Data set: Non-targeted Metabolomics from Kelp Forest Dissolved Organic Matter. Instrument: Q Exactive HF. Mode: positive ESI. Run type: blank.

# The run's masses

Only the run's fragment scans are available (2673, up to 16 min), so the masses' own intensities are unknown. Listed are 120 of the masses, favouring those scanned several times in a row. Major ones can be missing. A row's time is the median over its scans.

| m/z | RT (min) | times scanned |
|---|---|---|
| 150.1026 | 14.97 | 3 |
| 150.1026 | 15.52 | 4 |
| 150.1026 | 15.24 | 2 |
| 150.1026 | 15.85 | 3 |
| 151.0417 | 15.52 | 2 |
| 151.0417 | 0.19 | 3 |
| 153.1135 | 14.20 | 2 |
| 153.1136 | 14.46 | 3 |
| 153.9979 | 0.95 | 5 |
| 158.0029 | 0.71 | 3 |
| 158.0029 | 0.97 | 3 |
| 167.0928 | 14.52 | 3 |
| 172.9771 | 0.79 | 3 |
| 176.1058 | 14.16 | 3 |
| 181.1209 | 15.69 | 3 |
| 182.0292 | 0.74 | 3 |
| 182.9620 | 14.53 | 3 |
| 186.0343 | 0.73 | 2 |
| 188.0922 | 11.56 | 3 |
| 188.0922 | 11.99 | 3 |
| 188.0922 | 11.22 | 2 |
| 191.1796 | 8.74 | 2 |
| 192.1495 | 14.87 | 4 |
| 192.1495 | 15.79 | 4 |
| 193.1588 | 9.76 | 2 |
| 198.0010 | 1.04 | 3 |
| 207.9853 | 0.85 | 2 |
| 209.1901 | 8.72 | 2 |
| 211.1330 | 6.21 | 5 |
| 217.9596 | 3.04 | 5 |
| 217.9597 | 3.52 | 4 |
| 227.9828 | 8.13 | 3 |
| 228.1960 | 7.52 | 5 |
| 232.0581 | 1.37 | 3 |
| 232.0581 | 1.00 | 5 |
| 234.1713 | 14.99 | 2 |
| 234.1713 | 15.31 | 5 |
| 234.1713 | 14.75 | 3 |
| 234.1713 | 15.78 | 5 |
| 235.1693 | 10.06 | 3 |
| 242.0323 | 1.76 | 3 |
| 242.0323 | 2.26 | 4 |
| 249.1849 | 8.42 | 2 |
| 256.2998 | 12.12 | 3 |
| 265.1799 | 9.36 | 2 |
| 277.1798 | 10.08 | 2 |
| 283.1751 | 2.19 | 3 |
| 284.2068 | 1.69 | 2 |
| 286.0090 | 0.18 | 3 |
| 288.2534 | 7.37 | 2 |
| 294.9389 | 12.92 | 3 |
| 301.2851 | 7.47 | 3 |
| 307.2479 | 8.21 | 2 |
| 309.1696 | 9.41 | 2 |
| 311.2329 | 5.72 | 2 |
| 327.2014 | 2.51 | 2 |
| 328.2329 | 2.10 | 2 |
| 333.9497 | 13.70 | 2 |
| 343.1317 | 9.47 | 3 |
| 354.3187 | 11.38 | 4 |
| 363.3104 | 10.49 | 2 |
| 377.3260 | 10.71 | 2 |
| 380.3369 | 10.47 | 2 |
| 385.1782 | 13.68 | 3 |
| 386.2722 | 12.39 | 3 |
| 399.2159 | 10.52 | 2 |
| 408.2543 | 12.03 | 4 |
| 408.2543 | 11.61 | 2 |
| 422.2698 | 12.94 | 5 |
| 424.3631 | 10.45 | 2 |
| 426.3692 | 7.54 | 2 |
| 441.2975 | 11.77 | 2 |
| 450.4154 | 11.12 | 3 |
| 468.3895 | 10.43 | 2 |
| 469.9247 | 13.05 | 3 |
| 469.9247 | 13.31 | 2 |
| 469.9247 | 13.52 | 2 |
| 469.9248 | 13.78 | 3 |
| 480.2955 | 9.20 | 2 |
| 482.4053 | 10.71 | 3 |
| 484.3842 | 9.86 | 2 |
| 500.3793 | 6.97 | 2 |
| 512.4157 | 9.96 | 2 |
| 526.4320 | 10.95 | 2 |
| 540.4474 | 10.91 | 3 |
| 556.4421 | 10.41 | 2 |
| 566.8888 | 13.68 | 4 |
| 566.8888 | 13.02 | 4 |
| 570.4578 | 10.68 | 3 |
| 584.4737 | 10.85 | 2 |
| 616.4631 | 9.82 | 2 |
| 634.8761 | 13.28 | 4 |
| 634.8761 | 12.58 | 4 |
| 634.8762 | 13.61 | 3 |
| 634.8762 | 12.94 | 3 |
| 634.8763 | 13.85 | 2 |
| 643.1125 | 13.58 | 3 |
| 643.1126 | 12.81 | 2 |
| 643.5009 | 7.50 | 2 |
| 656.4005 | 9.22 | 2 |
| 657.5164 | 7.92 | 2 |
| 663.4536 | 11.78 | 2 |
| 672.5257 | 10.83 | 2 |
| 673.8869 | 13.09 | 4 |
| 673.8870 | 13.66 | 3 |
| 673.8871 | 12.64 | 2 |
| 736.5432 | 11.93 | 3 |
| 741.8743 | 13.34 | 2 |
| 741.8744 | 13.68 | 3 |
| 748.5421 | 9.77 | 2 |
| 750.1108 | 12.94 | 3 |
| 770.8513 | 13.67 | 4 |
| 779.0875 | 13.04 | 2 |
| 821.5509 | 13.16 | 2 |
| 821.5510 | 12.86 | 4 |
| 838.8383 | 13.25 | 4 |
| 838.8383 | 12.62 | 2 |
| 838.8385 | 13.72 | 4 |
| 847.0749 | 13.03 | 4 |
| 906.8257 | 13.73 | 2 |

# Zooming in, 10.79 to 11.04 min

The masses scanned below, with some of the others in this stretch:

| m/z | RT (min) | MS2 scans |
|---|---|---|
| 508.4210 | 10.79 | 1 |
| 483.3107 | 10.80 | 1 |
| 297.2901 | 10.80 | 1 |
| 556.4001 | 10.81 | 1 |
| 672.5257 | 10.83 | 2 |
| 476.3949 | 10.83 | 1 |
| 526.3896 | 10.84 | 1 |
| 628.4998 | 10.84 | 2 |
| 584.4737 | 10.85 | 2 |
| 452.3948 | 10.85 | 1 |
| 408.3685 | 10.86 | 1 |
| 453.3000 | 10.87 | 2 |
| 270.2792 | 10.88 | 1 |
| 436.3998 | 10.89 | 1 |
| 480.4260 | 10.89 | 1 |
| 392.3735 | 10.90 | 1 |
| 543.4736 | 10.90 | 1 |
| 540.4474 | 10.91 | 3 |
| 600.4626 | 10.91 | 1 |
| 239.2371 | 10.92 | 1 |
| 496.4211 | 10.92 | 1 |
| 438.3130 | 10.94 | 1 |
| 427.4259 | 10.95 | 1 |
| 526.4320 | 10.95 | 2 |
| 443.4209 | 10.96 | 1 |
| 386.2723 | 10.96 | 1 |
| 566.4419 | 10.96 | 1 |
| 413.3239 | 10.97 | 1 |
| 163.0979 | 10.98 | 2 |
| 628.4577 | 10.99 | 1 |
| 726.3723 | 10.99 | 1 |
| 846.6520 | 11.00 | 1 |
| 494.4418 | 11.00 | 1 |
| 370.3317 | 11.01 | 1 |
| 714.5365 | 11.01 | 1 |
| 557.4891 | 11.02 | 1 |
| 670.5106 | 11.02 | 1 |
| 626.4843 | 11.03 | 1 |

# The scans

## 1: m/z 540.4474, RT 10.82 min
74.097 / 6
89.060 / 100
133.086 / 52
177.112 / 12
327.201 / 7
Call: Tentatively CCCCCCCCCCCCCCOCCOCCOCCOCCOCCOCCOCCO or a related isomer (C28H58O8, [M+NH4]+). Likely class: Organooxygen compounds.

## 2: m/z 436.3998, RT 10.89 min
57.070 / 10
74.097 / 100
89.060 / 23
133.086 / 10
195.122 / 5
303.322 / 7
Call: Tentative composition C24H54NO5+. Likely class: Organooxygen compounds.
Annotated peaks: m/z 57.070 C4H9+

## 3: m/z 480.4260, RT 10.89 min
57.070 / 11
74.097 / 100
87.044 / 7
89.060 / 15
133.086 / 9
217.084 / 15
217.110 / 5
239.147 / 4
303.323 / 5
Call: Tentative composition C26H58NO6+. Likely class: Organooxygen compounds.
Annotated peaks: m/z 87.044 C4H7O2+; m/z 57.070 C4H9+

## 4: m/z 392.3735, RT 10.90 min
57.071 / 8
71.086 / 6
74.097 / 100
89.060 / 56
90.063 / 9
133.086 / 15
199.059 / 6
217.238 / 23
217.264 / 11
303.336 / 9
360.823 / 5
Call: Tentative composition C22H50NO4+. Likely class: Organooxygen compounds.
Annotated peaks: m/z 71.086 C5H11+; m/z 57.071 C4H9+

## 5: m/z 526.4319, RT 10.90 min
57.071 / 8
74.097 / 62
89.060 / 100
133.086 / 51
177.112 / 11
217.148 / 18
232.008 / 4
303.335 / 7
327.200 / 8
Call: The ion is C27H60NO8+.
Annotated peaks: m/z 57.071 C4H9+

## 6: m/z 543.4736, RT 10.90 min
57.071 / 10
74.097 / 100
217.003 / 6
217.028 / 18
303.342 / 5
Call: Low-mass fragments fit 74.097 C4H12N+. Tentative formulas, best first: C31H63N2O5+ 0.14.

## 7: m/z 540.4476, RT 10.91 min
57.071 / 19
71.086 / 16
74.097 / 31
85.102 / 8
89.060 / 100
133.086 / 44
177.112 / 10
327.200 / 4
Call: The ion is C28H62NO8+. Likely class: Organooxygen compounds.
Annotated peaks: m/z 85.102 C6H13+; m/z 71.086 C5H11+; m/z 57.071 C4H9+

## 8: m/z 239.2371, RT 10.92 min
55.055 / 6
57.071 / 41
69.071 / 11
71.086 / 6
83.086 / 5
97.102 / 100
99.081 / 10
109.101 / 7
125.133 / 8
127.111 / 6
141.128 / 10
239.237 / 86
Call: The ion is C16H31O+.
Annotated peaks: m/z 239.237 C16H31O+ (precursor); m/z 141.128 C9H17O+; m/z 127.111 C8H15O+; m/z 125.133 C9H17+; m/z 109.101 C8H13+; m/z 99.081 C6H11O+; m/z 97.102 C7H13+; m/z 83.086 C6H11+; m/z 71.086 C5H11+; m/z 69.071 C5H9+; m/z 57.071 C4H9+; m/z 55.055 C4H7+

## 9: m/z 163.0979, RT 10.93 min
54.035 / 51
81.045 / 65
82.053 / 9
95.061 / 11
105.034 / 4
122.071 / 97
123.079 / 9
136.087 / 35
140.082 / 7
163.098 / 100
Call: The ion is C8H11N4+.
Annotated peaks: m/z 163.098 C8H11N4+ (precursor); m/z 136.087 C7H10N3+; m/z 122.071 C6H8N3+; m/z 95.061 C5H7N2+; m/z 81.045 C4H5N2+; m/z 54.035 C3H4N+

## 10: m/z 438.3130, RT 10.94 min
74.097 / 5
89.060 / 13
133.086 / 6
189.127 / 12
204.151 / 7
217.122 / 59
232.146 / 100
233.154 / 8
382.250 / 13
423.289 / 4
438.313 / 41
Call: Low-mass fragments fit 133.086 C6H13O3+, 89.060 C4H9O2+, 74.097 C4H12N+.

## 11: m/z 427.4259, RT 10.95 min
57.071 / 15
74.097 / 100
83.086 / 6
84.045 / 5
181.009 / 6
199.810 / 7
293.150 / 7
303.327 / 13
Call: Low-mass fragments fit 83.086 C6H11+, 74.097 C4H12N+. Tentative formulas, best first: C26H55N2O2+ 0.42.

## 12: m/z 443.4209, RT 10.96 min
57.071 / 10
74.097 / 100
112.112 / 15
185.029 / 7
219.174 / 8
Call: Low-mass fragments fit 112.112 C7H14N+, 74.097 C4H12N+. Tentative formulas, best first: C26H55N2O3+ 0.43.

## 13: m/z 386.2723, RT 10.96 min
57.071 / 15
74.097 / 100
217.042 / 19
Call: Tentative formulas, best first: C21H40NO3S+ 0.55. If right, neutral C21H39NO3S, [M+H]+. Under C21H40NO3S+: fragment formulas: 74.097 C4H12N+, 57.071 C4H9+.

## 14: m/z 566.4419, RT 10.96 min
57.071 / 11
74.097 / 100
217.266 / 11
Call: Tentative composition C33H60NO6+.
Annotated peaks: m/z 74.097 C4H12N+; m/z 57.071 C4H9+

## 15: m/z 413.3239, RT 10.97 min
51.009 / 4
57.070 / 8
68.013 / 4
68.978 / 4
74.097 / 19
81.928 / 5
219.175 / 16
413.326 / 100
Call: The ion is C22H46NaO5+. This ion alone may not settle the call.

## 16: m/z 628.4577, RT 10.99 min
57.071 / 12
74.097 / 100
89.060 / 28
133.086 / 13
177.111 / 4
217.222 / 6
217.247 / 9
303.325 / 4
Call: Tentative composition C38H62NO6+. This ion alone may not settle the call.
Annotated peaks: m/z 74.097 C4H12N+; m/z 57.071 C4H9+

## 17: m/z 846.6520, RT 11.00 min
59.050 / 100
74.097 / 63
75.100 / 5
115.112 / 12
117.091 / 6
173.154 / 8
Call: Tentative composition C43H92NO14+. This spectrum alone may not be enough to confirm it.
Annotated peaks: m/z 173.154 C10H21O2+; m/z 117.091 C6H13O2+; m/z 115.112 C7H15O+; m/z 59.050 C3H7O+

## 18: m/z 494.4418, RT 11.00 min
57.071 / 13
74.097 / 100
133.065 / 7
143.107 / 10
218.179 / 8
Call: Low-mass fragments fit 143.107 C8H15O2+, 133.065 C9H9O+, 74.097 C4H12N+.

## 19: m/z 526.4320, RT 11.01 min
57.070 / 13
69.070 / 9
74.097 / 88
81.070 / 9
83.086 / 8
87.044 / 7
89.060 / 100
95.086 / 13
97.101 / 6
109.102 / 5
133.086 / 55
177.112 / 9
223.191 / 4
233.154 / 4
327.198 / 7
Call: Tentative composition C27H60NO8+. Likely class: Organooxygen compounds.
Annotated peaks: m/z 233.154 C15H21O2+; m/z 109.102 C8H13+; m/z 97.101 C7H13+; m/z 95.086 C7H11+; m/z 87.044 C4H7O2+; m/z 83.086 C6H11+; m/z 81.070 C6H9+; m/z 69.070 C5H9+; m/z 57.070 C4H9+

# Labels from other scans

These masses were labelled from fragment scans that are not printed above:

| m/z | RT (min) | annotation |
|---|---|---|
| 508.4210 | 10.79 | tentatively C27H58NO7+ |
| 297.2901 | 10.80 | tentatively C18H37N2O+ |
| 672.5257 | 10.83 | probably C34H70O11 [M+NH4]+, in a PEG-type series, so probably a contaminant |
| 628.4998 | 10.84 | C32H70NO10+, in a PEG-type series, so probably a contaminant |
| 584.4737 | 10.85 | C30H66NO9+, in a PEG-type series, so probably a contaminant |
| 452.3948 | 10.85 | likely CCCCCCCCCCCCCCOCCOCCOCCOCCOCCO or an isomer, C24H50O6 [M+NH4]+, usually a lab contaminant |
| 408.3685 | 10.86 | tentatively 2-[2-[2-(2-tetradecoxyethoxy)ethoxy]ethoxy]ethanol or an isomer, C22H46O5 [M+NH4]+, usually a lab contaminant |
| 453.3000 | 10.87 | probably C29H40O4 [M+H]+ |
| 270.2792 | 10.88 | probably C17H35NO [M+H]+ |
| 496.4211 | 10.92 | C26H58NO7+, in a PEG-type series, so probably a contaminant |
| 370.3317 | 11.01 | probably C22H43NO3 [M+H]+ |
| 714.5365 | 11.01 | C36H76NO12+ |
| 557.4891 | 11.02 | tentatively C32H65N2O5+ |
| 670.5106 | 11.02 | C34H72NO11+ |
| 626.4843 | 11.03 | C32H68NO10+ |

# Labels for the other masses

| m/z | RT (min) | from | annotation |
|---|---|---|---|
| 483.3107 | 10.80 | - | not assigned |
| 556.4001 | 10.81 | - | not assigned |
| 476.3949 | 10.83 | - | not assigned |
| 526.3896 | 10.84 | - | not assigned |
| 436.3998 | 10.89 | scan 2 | tentatively C24H54NO5+, in a PEG-type series, so probably a contaminant |
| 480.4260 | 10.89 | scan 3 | tentatively C26H58NO6+, in a PEG-type series, so probably a contaminant |
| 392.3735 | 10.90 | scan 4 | tentatively C22H50NO4+, in a PEG-type series, so probably a contaminant |
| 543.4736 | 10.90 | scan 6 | not assigned |
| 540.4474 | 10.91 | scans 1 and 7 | tentatively CCCCCCCCCCCCCCOCCOCCOCCOCCOCCOCCOCCO or an isomer, C28H58O8 [M+NH4]+, usually a lab contaminant |
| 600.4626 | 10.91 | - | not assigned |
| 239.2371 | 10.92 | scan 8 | C16H31O+ |
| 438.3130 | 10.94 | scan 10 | not assigned |
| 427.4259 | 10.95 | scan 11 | not assigned |
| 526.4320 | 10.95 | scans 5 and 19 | C27H60NO8+, in a PEG-type series, so probably a contaminant |
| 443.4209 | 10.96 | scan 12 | not assigned |
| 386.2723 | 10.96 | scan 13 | not assigned |
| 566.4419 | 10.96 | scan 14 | tentatively C33H60NO6+ |
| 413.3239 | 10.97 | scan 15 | probably C22H46NaO5+ |
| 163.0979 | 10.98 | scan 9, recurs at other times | C8H11N4+ (perhaps background, or a peak's tail) |
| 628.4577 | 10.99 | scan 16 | tentatively C38H62NO6+ |
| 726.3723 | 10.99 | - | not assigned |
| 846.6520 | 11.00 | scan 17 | tentatively C43H92NO14+ |
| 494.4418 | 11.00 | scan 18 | not assigned |